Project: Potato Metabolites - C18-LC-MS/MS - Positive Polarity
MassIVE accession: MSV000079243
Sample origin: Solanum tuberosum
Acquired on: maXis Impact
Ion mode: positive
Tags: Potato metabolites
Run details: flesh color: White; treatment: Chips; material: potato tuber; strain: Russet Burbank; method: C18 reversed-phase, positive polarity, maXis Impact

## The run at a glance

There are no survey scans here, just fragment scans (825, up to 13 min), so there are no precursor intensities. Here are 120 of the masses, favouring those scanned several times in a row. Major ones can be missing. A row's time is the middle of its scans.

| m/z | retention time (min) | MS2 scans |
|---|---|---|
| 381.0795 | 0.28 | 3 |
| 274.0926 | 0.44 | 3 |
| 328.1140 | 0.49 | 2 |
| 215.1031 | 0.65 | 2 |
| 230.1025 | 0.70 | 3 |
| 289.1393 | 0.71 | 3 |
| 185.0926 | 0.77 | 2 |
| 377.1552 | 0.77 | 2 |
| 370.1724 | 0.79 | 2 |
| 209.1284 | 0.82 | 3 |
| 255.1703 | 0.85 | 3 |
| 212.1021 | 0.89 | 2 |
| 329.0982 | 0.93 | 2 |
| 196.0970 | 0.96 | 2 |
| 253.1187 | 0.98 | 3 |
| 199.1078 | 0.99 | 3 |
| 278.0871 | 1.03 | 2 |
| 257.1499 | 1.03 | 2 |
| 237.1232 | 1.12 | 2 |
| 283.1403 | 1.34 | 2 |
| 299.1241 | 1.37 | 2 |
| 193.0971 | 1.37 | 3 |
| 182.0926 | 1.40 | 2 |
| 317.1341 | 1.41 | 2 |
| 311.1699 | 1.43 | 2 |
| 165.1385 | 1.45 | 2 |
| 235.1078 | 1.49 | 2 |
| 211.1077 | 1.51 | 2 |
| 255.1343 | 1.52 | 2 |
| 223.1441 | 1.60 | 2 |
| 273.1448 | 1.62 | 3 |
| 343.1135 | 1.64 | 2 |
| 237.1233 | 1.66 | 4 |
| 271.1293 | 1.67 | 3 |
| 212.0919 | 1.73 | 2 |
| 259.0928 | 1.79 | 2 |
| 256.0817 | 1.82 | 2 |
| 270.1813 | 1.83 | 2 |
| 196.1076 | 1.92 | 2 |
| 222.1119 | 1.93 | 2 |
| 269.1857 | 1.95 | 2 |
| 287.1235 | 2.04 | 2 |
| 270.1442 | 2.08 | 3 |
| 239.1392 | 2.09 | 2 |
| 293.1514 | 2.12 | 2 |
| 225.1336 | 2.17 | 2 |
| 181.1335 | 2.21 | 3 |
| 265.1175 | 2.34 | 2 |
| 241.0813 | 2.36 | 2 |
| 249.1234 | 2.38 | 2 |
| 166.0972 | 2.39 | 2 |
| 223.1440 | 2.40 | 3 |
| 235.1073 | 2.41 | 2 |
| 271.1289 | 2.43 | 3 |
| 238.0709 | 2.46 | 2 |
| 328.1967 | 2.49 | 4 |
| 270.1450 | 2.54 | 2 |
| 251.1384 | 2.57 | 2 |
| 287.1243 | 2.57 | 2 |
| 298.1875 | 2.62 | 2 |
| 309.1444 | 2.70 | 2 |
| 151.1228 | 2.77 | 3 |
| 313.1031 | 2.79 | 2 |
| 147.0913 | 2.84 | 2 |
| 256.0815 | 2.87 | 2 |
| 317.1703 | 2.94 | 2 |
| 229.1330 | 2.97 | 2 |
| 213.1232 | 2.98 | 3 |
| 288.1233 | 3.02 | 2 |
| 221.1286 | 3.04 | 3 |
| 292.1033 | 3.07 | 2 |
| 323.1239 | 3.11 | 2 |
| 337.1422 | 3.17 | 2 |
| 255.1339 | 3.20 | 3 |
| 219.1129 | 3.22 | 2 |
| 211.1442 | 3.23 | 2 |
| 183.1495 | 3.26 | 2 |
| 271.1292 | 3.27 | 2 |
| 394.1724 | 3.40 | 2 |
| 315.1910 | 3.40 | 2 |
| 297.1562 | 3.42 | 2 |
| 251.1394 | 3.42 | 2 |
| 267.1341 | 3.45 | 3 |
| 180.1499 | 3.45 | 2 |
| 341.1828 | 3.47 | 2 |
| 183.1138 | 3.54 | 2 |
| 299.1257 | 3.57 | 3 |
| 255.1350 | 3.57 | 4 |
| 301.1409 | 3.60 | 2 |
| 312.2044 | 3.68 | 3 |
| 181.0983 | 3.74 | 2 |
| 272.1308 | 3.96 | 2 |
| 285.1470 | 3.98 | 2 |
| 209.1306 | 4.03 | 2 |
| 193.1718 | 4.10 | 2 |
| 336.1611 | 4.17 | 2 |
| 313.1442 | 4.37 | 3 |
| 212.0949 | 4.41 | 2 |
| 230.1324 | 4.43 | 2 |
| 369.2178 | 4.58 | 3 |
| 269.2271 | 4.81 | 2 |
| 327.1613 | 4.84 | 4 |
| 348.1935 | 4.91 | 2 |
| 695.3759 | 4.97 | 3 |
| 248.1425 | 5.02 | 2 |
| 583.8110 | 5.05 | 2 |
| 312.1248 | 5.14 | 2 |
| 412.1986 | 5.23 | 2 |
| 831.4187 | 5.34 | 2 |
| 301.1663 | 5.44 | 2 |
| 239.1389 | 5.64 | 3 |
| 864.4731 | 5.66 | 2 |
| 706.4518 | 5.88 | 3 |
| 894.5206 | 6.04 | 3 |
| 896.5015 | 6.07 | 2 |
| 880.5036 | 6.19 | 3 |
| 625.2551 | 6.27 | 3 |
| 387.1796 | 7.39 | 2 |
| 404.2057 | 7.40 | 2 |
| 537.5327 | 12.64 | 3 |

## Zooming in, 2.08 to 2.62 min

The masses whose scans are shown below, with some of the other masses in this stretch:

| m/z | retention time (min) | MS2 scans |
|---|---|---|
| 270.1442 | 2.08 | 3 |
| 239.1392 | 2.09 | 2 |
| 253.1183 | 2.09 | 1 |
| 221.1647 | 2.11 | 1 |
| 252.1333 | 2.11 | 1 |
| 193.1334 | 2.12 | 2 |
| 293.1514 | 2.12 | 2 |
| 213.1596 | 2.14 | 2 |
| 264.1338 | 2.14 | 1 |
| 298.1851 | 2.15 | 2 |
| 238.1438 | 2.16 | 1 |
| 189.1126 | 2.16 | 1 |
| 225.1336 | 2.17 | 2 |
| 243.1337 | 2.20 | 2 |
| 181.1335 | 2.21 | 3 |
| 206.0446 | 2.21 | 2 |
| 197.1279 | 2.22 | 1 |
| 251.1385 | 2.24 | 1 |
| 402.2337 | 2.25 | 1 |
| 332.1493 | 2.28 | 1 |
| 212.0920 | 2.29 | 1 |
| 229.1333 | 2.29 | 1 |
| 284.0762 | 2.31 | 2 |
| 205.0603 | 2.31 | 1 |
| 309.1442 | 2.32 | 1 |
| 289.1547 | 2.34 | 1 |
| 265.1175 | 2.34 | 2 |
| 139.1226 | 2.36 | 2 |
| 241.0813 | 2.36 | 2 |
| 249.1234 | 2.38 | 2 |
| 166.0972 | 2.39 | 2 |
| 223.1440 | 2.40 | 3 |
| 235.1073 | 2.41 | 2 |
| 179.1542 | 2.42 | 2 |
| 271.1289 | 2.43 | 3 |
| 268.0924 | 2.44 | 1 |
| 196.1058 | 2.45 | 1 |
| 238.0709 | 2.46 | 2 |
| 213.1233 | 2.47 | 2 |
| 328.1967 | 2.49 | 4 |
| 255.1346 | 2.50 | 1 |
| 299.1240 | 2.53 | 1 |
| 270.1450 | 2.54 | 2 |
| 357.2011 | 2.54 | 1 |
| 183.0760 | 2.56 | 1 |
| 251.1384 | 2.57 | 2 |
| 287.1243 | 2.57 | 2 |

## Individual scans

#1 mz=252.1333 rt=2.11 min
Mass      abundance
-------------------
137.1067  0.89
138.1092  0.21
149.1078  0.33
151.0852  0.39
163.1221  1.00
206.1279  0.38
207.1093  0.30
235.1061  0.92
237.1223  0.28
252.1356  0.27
Best ion formula, uncertain: C12H18N3O3+. This ion alone may not settle the call.
Fragment ions:
- 252.1356: C12H18N3O3+ (precursor)
- 235.1061: C12H15N2O3+ (NH3 lost)
- 206.1279: C11H16N3O+ (CH2O2 lost)
- 163.1221: C10H15N2+ (C2H3NO3 lost)
- 149.1078: C9H13N2+
- 137.1067: C8H13N2+

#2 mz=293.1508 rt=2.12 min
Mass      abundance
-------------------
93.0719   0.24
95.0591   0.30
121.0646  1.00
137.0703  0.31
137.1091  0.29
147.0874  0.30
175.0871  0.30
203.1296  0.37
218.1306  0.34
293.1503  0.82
Best ion formula, uncertain: C15H21N2O4+. The call may need more than this one scan.
Candidates for C15H20N2O4 [M+H]+, with the chance of each:
- 0.10 Bripiodionen, CC(C)C1OC(=C2C(=O)C(CC(N)=O)N=C2O)C=CC1C
- 0.08 Epiderstatin, CC1CC(C)C(O)=NC1=CC(=O)CC1CC(=O)N=C(O)C1
- 0.82 not listed
Fragment ions:
- 293.1503: C15H21N2O4+ (precursor)
- 218.1306: C14H18O2+•
- 203.1296: C13H17NO+•
- 175.0871: C10H11N2O+
- 137.0703: C7H9N2O+
- 121.0646: C8H9O+
- 95.0591: C5H7N2+

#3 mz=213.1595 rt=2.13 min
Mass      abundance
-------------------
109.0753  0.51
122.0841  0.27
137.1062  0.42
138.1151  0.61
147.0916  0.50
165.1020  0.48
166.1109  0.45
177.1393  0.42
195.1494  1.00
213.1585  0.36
Composition C11H21N2O2+; not identified further. Likely class: Azoles.
Fragment ions:
- 213.1585: C11H21N2O2+ (precursor)
- 195.1494: C11H19N2O+ (H2O lost)
- 177.1393: C11H17N2+ (2 H2O lost)
- 166.1109: C9H14N2O+•
- 165.1020: C9H13N2O+
- 137.1062: C8H13N2+ (C3H8O2 lost)
- 122.0841: C7H10N2+•
- 109.0753: C6H9N2+

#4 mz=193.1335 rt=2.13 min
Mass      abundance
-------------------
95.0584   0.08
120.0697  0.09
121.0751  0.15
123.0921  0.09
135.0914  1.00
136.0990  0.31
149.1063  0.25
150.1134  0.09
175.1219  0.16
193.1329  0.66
Composition C11H17N2O+; not identified further.
Fragment ions:
- 193.1329: C11H17N2O+ (precursor)
- 175.1219: C11H15N2+ (H2O lost)
- 149.1063: C9H13N2+ (C2H4O lost)
- 136.0990: C8H12N2+•
- 123.0921: C7H11N2+ (C4H6O lost)
- 121.0751: C7H9N2+ (C4H8O lost)

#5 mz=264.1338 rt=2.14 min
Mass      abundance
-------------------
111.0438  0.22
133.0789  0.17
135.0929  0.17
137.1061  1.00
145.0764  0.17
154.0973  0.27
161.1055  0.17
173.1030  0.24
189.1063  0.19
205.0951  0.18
Candidate ion formulas, none certain: C13H18N3O3+, score 0.27.

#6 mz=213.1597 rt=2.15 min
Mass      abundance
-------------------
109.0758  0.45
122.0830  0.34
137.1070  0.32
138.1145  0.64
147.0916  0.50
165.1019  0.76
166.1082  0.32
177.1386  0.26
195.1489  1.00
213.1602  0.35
Composition C11H21N2O2+; not identified further. Likely class: Azoles.
Fragment ions:
- 213.1602: C11H21N2O2+ (precursor)
- 195.1489: C11H19N2O+ (H2O lost)
- 177.1386: C11H17N2+ (2 H2O lost)
- 165.1019: C9H13N2O+
- 137.1070: C8H13N2+ (C3H8O2 lost)
- 122.0830: C7H10N2+•
- 109.0758: C6H9N2+

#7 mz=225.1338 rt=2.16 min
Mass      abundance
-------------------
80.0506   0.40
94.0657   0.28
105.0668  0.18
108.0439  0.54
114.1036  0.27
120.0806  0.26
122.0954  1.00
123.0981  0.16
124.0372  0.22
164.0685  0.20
Best ion formula, uncertain: C10H17N4O2+. The call may need more than this one scan.
Fragment ions:
- 164.0685: C7H8N4O+•
- 124.0372: C4H4N4O+•
- 122.0954: C8H12N+
- 120.0806: C8H10N+
- 108.0439: C6H6NO+
- 105.0668: C3H9N2O2+
- 94.0657: C6H8N+
- 80.0506: C5H6N+

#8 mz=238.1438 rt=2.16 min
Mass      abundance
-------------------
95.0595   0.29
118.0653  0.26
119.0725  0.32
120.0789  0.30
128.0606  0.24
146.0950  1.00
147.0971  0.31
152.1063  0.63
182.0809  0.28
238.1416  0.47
Likely formula C13H19NO3 ([M+H]+, ion C13H20NO3+). Some main peaks are unassigned, so the spectrum may be mixed.

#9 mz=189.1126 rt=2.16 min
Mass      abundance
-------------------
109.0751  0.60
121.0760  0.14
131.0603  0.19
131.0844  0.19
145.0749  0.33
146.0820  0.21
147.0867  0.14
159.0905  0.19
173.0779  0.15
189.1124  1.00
Not annotated.

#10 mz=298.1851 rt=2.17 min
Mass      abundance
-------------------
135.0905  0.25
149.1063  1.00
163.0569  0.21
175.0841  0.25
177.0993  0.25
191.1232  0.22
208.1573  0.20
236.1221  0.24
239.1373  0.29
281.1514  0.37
No confident match or formula.

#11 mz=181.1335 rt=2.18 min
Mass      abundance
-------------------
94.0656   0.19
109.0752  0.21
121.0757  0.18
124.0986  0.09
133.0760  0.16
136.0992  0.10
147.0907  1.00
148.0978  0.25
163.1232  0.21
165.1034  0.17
Likely formula C10H16N2O ([M+H]+, ion C10H17N2O+).
Fragment ions:
- 165.1034: C9H13N2O+ (CH4 lost)
- 163.1232: C10H15N2+ (H2O lost)
- 136.0992: C8H12N2+•
- 133.0760: C8H9N2+
- 121.0757: C7H9N2+ (C3H8O lost)
- 109.0752: C6H9N2+ (C4H8O lost)
- 94.0656: C6H8N+ (C4H9NO lost)

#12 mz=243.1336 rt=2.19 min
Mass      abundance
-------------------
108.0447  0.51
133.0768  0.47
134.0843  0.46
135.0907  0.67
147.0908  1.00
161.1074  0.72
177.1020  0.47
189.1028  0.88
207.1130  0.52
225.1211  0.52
Likely formula C11H18N2O4 ([M+H]+, ion C11H19N2O4+). Likely class: Diazines.
Fragment ions:
- 207.1130: C11H15N2O2+ (2 H2O lost)
- 189.1028: C11H13N2O+ (3 H2O lost)
- 177.1020: C10H13N2O+
- 161.1074: C10H13N2+
- 134.0843: C8H10N2+•
- 133.0768: C8H9N2+
- 108.0447: C6H6NO+

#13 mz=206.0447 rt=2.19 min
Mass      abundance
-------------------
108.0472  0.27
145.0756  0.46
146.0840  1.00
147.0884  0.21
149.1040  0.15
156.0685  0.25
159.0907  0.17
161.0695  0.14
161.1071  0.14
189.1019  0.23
Best ion formula, uncertain: C10H8NO4+. The call may need more than this one scan. Some main peaks are unassigned, so the spectrum may be mixed.

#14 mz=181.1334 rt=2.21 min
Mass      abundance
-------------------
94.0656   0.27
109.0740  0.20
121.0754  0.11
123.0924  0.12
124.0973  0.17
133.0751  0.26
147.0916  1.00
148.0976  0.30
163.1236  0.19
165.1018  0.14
Likely formula C10H16N2O ([M+H]+, ion C10H17N2O+).
Fragment ions:
- 165.1018: C9H13N2O+ (CH4 lost)
- 163.1236: C10H15N2+ (H2O lost)
- 133.0751: C8H9N2+
- 123.0924: C7H11N2+ (C3H6O lost)
- 121.0754: C7H9N2+ (C3H8O lost)
- 94.0656: C6H8N+ (C4H9NO lost)

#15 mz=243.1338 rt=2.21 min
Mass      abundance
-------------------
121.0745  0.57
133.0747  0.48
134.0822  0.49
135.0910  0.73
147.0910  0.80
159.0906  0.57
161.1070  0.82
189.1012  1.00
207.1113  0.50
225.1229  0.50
Likely formula C11H18N2O4 ([M+H]+, ion C11H19N2O4+). Likely class: Diazines.
Fragment ions:
- 225.1229: C11H17N2O3+ (H2O lost)
- 207.1113: C11H15N2O2+ (2 H2O lost)
- 189.1012: C11H13N2O+ (3 H2O lost)
- 161.1070: C10H13N2+
- 159.0906: C10H11N2+
- 134.0822: C5H12NO3+

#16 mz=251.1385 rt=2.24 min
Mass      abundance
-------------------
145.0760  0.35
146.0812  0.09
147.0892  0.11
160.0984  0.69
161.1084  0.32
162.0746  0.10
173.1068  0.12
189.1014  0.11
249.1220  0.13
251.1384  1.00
Likely formula C13H18N2O3 ([M+H]+, ion C13H19N2O3+).
Fragment ions:
- 251.1384: C13H19N2O3+ (precursor)
- 189.1014: C11H13N2O+ (C2H6O2 lost)
- 173.1068: C11H13N2+ (C2H6O3 lost)
- 161.1084: C10H13N2+ (C3H6O3 lost)
- 160.0984: C10H12N2+•
- 145.0760: C9H9N2+

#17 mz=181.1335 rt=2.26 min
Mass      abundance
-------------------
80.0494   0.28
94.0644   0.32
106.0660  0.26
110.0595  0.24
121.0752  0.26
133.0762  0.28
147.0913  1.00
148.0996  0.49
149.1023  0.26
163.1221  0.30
Likely formula C10H16N2O ([M+H]+, ion C10H17N2O+).
Fragment ions:
- 163.1221: C10H15N2+ (H2O lost)
- 148.0996: C9H12N2+•
- 133.0762: C8H9N2+
- 121.0752: C7H9N2+ (C3H8O lost)
- 110.0595: C6H8NO+ (C4H9N lost)
- 106.0660: C7H8N+ (C3H9NO lost)
- 94.0644: C6H8N+ (C4H9NO lost)
- 80.0494: C5H6N+

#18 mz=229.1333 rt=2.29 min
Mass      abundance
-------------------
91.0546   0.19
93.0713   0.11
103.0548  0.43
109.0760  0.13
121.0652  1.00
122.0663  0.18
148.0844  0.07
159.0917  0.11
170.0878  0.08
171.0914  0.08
Likely formula C14H16N2O ([M+H]+, ion C14H17N2O+).
Fragment ions:
- 171.0914: C11H11N2+ (C3H6O lost)
- 159.0917: C10H11N2+ (C4H6O lost)
- 121.0652: C8H9O+
- 109.0760: C6H9N2+
- 103.0548: C8H7+
- 91.0546: C7H7+

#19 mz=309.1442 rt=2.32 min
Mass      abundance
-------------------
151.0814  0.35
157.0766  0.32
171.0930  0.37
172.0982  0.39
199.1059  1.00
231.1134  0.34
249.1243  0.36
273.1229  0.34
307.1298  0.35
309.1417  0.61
Likely formula C15H20N2O5 ([M+H]+, ion C15H21N2O5+).

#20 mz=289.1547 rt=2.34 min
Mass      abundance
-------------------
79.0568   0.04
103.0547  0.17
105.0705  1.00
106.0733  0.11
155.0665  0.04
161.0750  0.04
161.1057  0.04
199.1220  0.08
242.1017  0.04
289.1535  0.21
Likely formula C16H20N2O3 ([M+H]+, ion C16H21N2O3+).
Fragment ions:
- 199.1220: C13H15N2+ (C3H6O3 lost)
- 105.0705: C8H9+
- 103.0547: C8H7+

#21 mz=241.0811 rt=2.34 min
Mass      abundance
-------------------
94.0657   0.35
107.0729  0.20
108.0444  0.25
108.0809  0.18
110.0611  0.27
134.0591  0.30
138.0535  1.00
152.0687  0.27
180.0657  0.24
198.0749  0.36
Best ion formula, uncertain: C10H13N2O5+.
Fragment ions:
- 198.0749: C9H12NO4+ (HNCO lost)
- 180.0657: C9H10NO3+ (CH3NO2 lost)
- 134.0591: C8H8NO+
- 110.0611: C6H8NO+
- 108.0809: C7H10N+
- 108.0444: C6H6NO+
- 107.0729: C7H9N+•
- 94.0657: C6H8N+

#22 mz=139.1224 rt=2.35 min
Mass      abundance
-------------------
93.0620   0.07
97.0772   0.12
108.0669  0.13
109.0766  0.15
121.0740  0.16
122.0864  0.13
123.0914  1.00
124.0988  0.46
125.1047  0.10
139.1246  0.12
Best ion formula, uncertain: C8H15N2+. The call may need more than this one scan.
Fragment ions:
- 123.0914: C7H11N2+ (CH4 lost)
- 109.0766: C6H9N2+ (C2H6 lost)

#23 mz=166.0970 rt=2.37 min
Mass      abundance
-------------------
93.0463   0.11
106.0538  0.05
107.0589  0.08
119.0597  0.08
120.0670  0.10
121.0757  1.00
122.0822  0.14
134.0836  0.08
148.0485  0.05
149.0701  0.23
Likely formula C8H11N3O ([M+H]+, ion C8H12N3O+).
Candidates for C8H11N3O [M+H]+, with the chance of each:
- 0.21 5,6,7,8-tetrahydroimidazo[1,2-a]pyridine-7-carboxamide, NC(=O)C1CCn2ccnc2C1
- 0.79 not listed
Fragment ions:
- 149.0701: C8H9N2O+ (NH3 lost)
- 121.0757: C7H9N2+ (CH3NO lost)
- 119.0597: C7H7N2+ (CH5NO lost)

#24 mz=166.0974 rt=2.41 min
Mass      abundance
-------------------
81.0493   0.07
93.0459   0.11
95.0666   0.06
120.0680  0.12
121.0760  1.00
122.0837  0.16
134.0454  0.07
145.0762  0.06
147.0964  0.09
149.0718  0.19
Likely formula C8H11N3O ([M+H]+, ion C8H12N3O+).
Fragment ions:
- 149.0718: C8H9N2O+ (NH3 lost)
- 122.0837: C7H10N2+•
- 121.0760: C7H9N2+ (CH3NO lost)
- 120.0680: C7H8N2+•
- 93.0459: C5H5N2+ (C3H7NO lost)

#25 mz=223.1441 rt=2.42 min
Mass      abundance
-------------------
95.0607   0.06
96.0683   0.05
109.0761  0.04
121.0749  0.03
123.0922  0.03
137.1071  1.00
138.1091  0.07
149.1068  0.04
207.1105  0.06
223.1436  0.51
Composition C12H19N2O2+; not identified further.
Fragment ions:
- 223.1436: C12H19N2O2+ (precursor)
- 137.1071: C8H13N2+ (C4H6O2 lost)
- 95.0607: C5H7N2+

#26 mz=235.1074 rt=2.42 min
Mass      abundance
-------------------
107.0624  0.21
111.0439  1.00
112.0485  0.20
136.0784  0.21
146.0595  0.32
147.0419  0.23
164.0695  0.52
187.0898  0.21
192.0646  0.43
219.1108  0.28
Composition C12H15N2O3+; not identified further.
Fragment ions:
- 192.0646: C10H10NO3+ (C2H5N lost)
- 164.0695: C9H10NO2+ (C3H5NO lost)
- 146.0595: C9H8NO+ (C3H7NO2 lost)
- 111.0439: C6H7O2+

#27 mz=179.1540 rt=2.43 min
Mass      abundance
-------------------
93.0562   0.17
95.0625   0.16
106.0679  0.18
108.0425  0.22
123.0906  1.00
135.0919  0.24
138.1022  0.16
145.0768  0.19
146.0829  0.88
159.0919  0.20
Likely formula C11H18N2 ([M+H]+, ion C11H19N2+). Some main peaks are unassigned, so the spectrum may be mixed.

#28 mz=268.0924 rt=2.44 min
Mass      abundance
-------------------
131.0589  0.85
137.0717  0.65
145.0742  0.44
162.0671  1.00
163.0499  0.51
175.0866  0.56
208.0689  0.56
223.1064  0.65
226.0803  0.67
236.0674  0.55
Best ion formula, uncertain: C11H14N3O5+.
Fragment ions:
- 236.0674: C10H10N3O4+ (CH4O lost)
- 226.0803: C9H12N3O4+ (C2H2O lost)
- 175.0866: C10H11N2O+ (CH3NO4 lost)
- 163.0499: C8H7N2O2+
- 137.0717: C7H9N2O+

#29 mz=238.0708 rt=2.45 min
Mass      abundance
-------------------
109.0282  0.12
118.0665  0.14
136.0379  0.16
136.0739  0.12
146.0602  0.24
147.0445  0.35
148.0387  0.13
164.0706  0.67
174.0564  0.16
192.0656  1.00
Likely formula C11H11NO5 ([M+H]+, ion C11H12NO5+).
Fragment ions:
- 192.0656: C10H10NO3+ (CH2O2 lost)
- 164.0706: C9H10NO2+ (C2H2O3 lost)
- 148.0387: C8H6NO2+ (C3H6O3 lost)
- 147.0445: C9H7O2+ (C2H5NO3 lost)
- 146.0602: C9H8NO+ (C2H4O4 lost)
- 109.0282: C6H5O2+

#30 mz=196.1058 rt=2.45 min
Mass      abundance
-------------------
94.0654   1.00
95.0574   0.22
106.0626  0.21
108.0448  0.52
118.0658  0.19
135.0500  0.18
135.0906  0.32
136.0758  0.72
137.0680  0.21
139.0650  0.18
No annotation.

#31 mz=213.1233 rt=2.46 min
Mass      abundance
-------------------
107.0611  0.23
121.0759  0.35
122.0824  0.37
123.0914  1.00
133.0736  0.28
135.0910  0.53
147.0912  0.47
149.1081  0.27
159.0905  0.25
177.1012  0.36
Likely formula C10H16N2O3 ([M+H]+, ion C10H17N2O3+). Likely class: Diazines.
Candidates for C10H16N2O3 [M+H]+, with the chance of each:
- 0.13 4-(5,6-dimethylpyrazin-2-yl)butane-1,2,3-triol, Cc1ncc(CC(O)C(O)CO)nc1C
- 0.06 Cc1cnc(C)c(CC(O)C(O)CO)n1 (in silico)
- 0.03 Cc1cnc(CC(O)C(O)CO)c(C)n1 (in silico)
- 0.78 not listed
Fragment ions:
- 177.1012: C10H13N2O+ (2 H2O lost)
- 159.0905: C10H11N2+ (3 H2O lost)
- 149.1081: C9H13N2+ (CH2O2 + H2O lost)
- 123.0914: C7H11N2+ (C3H6O3 lost)
- 121.0759: C7H9N2+ (C3H8O3 lost)
- 107.0611: C6H7N2+

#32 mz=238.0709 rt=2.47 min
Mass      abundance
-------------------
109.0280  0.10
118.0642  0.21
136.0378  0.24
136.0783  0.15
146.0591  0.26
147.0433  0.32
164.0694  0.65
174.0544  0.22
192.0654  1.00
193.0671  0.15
Likely formula C11H11NO5 ([M+H]+, ion C11H12NO5+).
Fragment ions:
- 192.0654: C10H10NO3+ (CH2O2 lost)
- 174.0544: C10H8NO2+ (CH2O2 + H2O lost)
- 164.0694: C9H10NO2+ (C2H2O3 lost)
- 147.0433: C9H7O2+ (C2H5NO3 lost)
- 146.0591: C9H8NO+ (C2H4O4 lost)
- 118.0642: C8H8N+
- 109.0280: C6H5O2+

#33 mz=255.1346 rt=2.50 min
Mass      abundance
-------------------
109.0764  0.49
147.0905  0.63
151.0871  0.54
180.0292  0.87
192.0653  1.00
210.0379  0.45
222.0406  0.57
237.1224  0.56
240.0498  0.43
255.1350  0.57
Best ion formula, uncertain: C12H19N2O4+.
Fragment ions:
- 255.1350: C12H19N2O4+ (precursor)
- 237.1224: C12H17N2O3+ (H2O lost)
- 192.0653: C10H10NO3+
- 151.0871: C8H11N2O+
- 109.0764: C6H9N2+

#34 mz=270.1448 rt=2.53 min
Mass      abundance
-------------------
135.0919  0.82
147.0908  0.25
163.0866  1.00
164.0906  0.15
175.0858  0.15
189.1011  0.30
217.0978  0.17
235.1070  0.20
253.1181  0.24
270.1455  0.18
Likely formula C12H19N3O4 ([M+H]+, ion C12H20N3O4+).
Fragment ions:
- 270.1455: C12H20N3O4+ (precursor)
- 253.1181: C12H17N2O4+ (NH3 lost)
- 235.1070: C12H15N2O3+ (H2O + NH3 lost)
- 217.0978: C12H13N2O2+ (2 H2O + NH3 lost)
- 189.1011: C11H13N2O+
- 175.0858: C10H11N2O+
- 163.0866: C9H11N2O+

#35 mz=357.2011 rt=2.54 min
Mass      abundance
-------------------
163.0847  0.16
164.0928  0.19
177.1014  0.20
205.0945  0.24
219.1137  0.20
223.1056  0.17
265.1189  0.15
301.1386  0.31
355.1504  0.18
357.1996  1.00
Precursor loses C4H8 to 301.1386. Candidate ion formulas, none certain: C17H29N2O6+, score 0.18.

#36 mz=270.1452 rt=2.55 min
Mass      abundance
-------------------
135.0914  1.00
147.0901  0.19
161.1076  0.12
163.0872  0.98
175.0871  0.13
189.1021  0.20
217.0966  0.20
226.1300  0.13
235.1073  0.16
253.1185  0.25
Likely formula C12H19N3O4 ([M+H]+, ion C12H20N3O4+).
Fragment ions:
- 253.1185: C12H17N2O4+ (NH3 lost)
- 235.1073: C12H15N2O3+ (H2O + NH3 lost)
- 226.1300: C11H18N2O3+•
- 217.0966: C12H13N2O2+ (2 H2O + NH3 lost)
- 189.1021: C11H13N2O+
- 175.0871: C10H11N2O+
- 163.0872: C9H11N2O+
- 161.1076: C10H13N2+

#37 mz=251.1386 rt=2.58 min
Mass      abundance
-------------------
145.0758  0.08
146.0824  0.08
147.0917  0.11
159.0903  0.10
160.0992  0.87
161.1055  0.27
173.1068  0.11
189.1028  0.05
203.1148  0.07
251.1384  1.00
Composition C13H19N2O3+; not identified further.
Fragment ions:
- 251.1384: C13H19N2O3+ (precursor)
- 189.1028: C11H13N2O+ (C2H6O2 lost)
- 173.1068: C11H13N2+ (C2H6O3 lost)
- 160.0992: C10H12N2+•
- 159.0903: C10H11N2+ (C3H8O3 lost)
- 145.0758: C9H9N2+

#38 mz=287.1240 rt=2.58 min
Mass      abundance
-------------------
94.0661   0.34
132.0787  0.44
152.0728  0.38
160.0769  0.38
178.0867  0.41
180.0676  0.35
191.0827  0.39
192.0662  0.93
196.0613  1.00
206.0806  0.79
Best ion formula, uncertain: C12H19N2O6+. The call may need more than this one scan.
Fragment ions:
- 206.0806: C11H12NO3+
- 196.0613: C9H10NO4+ (C3H9NO2 lost)
- 192.0662: C10H10NO3+
- 191.0827: C10H11N2O2+
- 178.0867: C10H12NO2+
- 94.0661: C6H8N+

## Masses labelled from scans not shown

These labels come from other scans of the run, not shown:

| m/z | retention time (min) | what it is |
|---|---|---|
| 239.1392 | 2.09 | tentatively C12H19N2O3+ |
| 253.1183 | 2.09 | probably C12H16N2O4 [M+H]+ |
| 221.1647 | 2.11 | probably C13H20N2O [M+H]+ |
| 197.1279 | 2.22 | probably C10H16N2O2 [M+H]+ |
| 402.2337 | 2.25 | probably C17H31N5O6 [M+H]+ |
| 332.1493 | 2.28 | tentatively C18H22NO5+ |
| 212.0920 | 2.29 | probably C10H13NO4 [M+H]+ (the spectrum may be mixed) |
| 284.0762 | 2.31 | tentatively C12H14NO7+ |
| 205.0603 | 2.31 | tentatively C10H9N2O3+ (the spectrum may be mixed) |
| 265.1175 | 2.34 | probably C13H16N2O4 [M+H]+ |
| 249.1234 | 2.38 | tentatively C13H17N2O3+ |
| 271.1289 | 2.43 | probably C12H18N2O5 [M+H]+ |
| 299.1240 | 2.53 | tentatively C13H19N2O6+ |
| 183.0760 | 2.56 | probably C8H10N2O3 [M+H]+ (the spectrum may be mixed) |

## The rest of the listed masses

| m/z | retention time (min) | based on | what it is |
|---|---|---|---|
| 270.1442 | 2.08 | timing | probably [M+NH4]+ of the molecule that gives 253.1183 (C12H16N2O4) |
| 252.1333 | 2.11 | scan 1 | tentatively C12H18N3O3+ |
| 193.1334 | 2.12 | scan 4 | C11H17N2O+ |
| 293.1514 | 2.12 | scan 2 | tentatively C15H21N2O4+ |
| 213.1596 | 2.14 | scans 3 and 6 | C11H21N2O2+ |
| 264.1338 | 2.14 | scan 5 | not assigned |
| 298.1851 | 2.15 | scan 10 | not assigned |
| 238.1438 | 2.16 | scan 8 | probably C13H19NO3 [M+H]+ (the spectrum may be mixed) |
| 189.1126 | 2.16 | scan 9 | not assigned |
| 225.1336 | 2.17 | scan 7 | tentatively C10H17N4O2+ |
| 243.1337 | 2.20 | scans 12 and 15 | probably C11H18N2O4 [M+H]+ |
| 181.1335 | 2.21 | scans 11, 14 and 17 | probably C10H16N2O [M+H]+ |
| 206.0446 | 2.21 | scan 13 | tentatively C10H8NO4+ (the spectrum may be mixed) |
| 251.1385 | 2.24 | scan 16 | probably C13H18N2O3 [M+H]+ |
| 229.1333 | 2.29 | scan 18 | probably C14H16N2O [M+H]+ |
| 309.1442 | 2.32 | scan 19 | probably C15H20N2O5 [M+H]+ |
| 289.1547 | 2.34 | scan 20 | probably C16H20N2O3 [M+H]+ |
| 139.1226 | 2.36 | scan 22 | tentatively C8H15N2+ |
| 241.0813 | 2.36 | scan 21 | tentatively C10H13N2O5+ |
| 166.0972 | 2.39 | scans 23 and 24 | probably C8H11N3O [M+H]+ |
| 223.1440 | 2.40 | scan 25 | C12H19N2O2+ |
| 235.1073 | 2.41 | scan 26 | C12H15N2O3+ |
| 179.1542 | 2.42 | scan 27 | probably C11H18N2 [M+H]+ (the spectrum may be mixed) |
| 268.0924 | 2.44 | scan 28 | tentatively C11H14N3O5+ |
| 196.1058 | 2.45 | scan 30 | not assigned |
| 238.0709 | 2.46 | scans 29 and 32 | probably C11H11NO5 [M+H]+ |
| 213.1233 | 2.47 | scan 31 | probably C10H16N2O3 [M+H]+ |
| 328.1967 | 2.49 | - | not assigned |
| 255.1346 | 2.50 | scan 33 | tentatively C12H19N2O4+ |
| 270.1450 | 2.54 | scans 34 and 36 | probably C12H19N3O4 [M+H]+ |
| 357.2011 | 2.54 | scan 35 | not assigned |
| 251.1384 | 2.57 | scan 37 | C13H19N2O3+ |
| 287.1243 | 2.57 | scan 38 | tentatively C12H19N2O6+ |

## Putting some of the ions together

- At 2.09 min, 2 masses probably come from one molecule, C12H16N2O4: 253.1183 [M+H]+ and 270.1442 [M+NH4]+.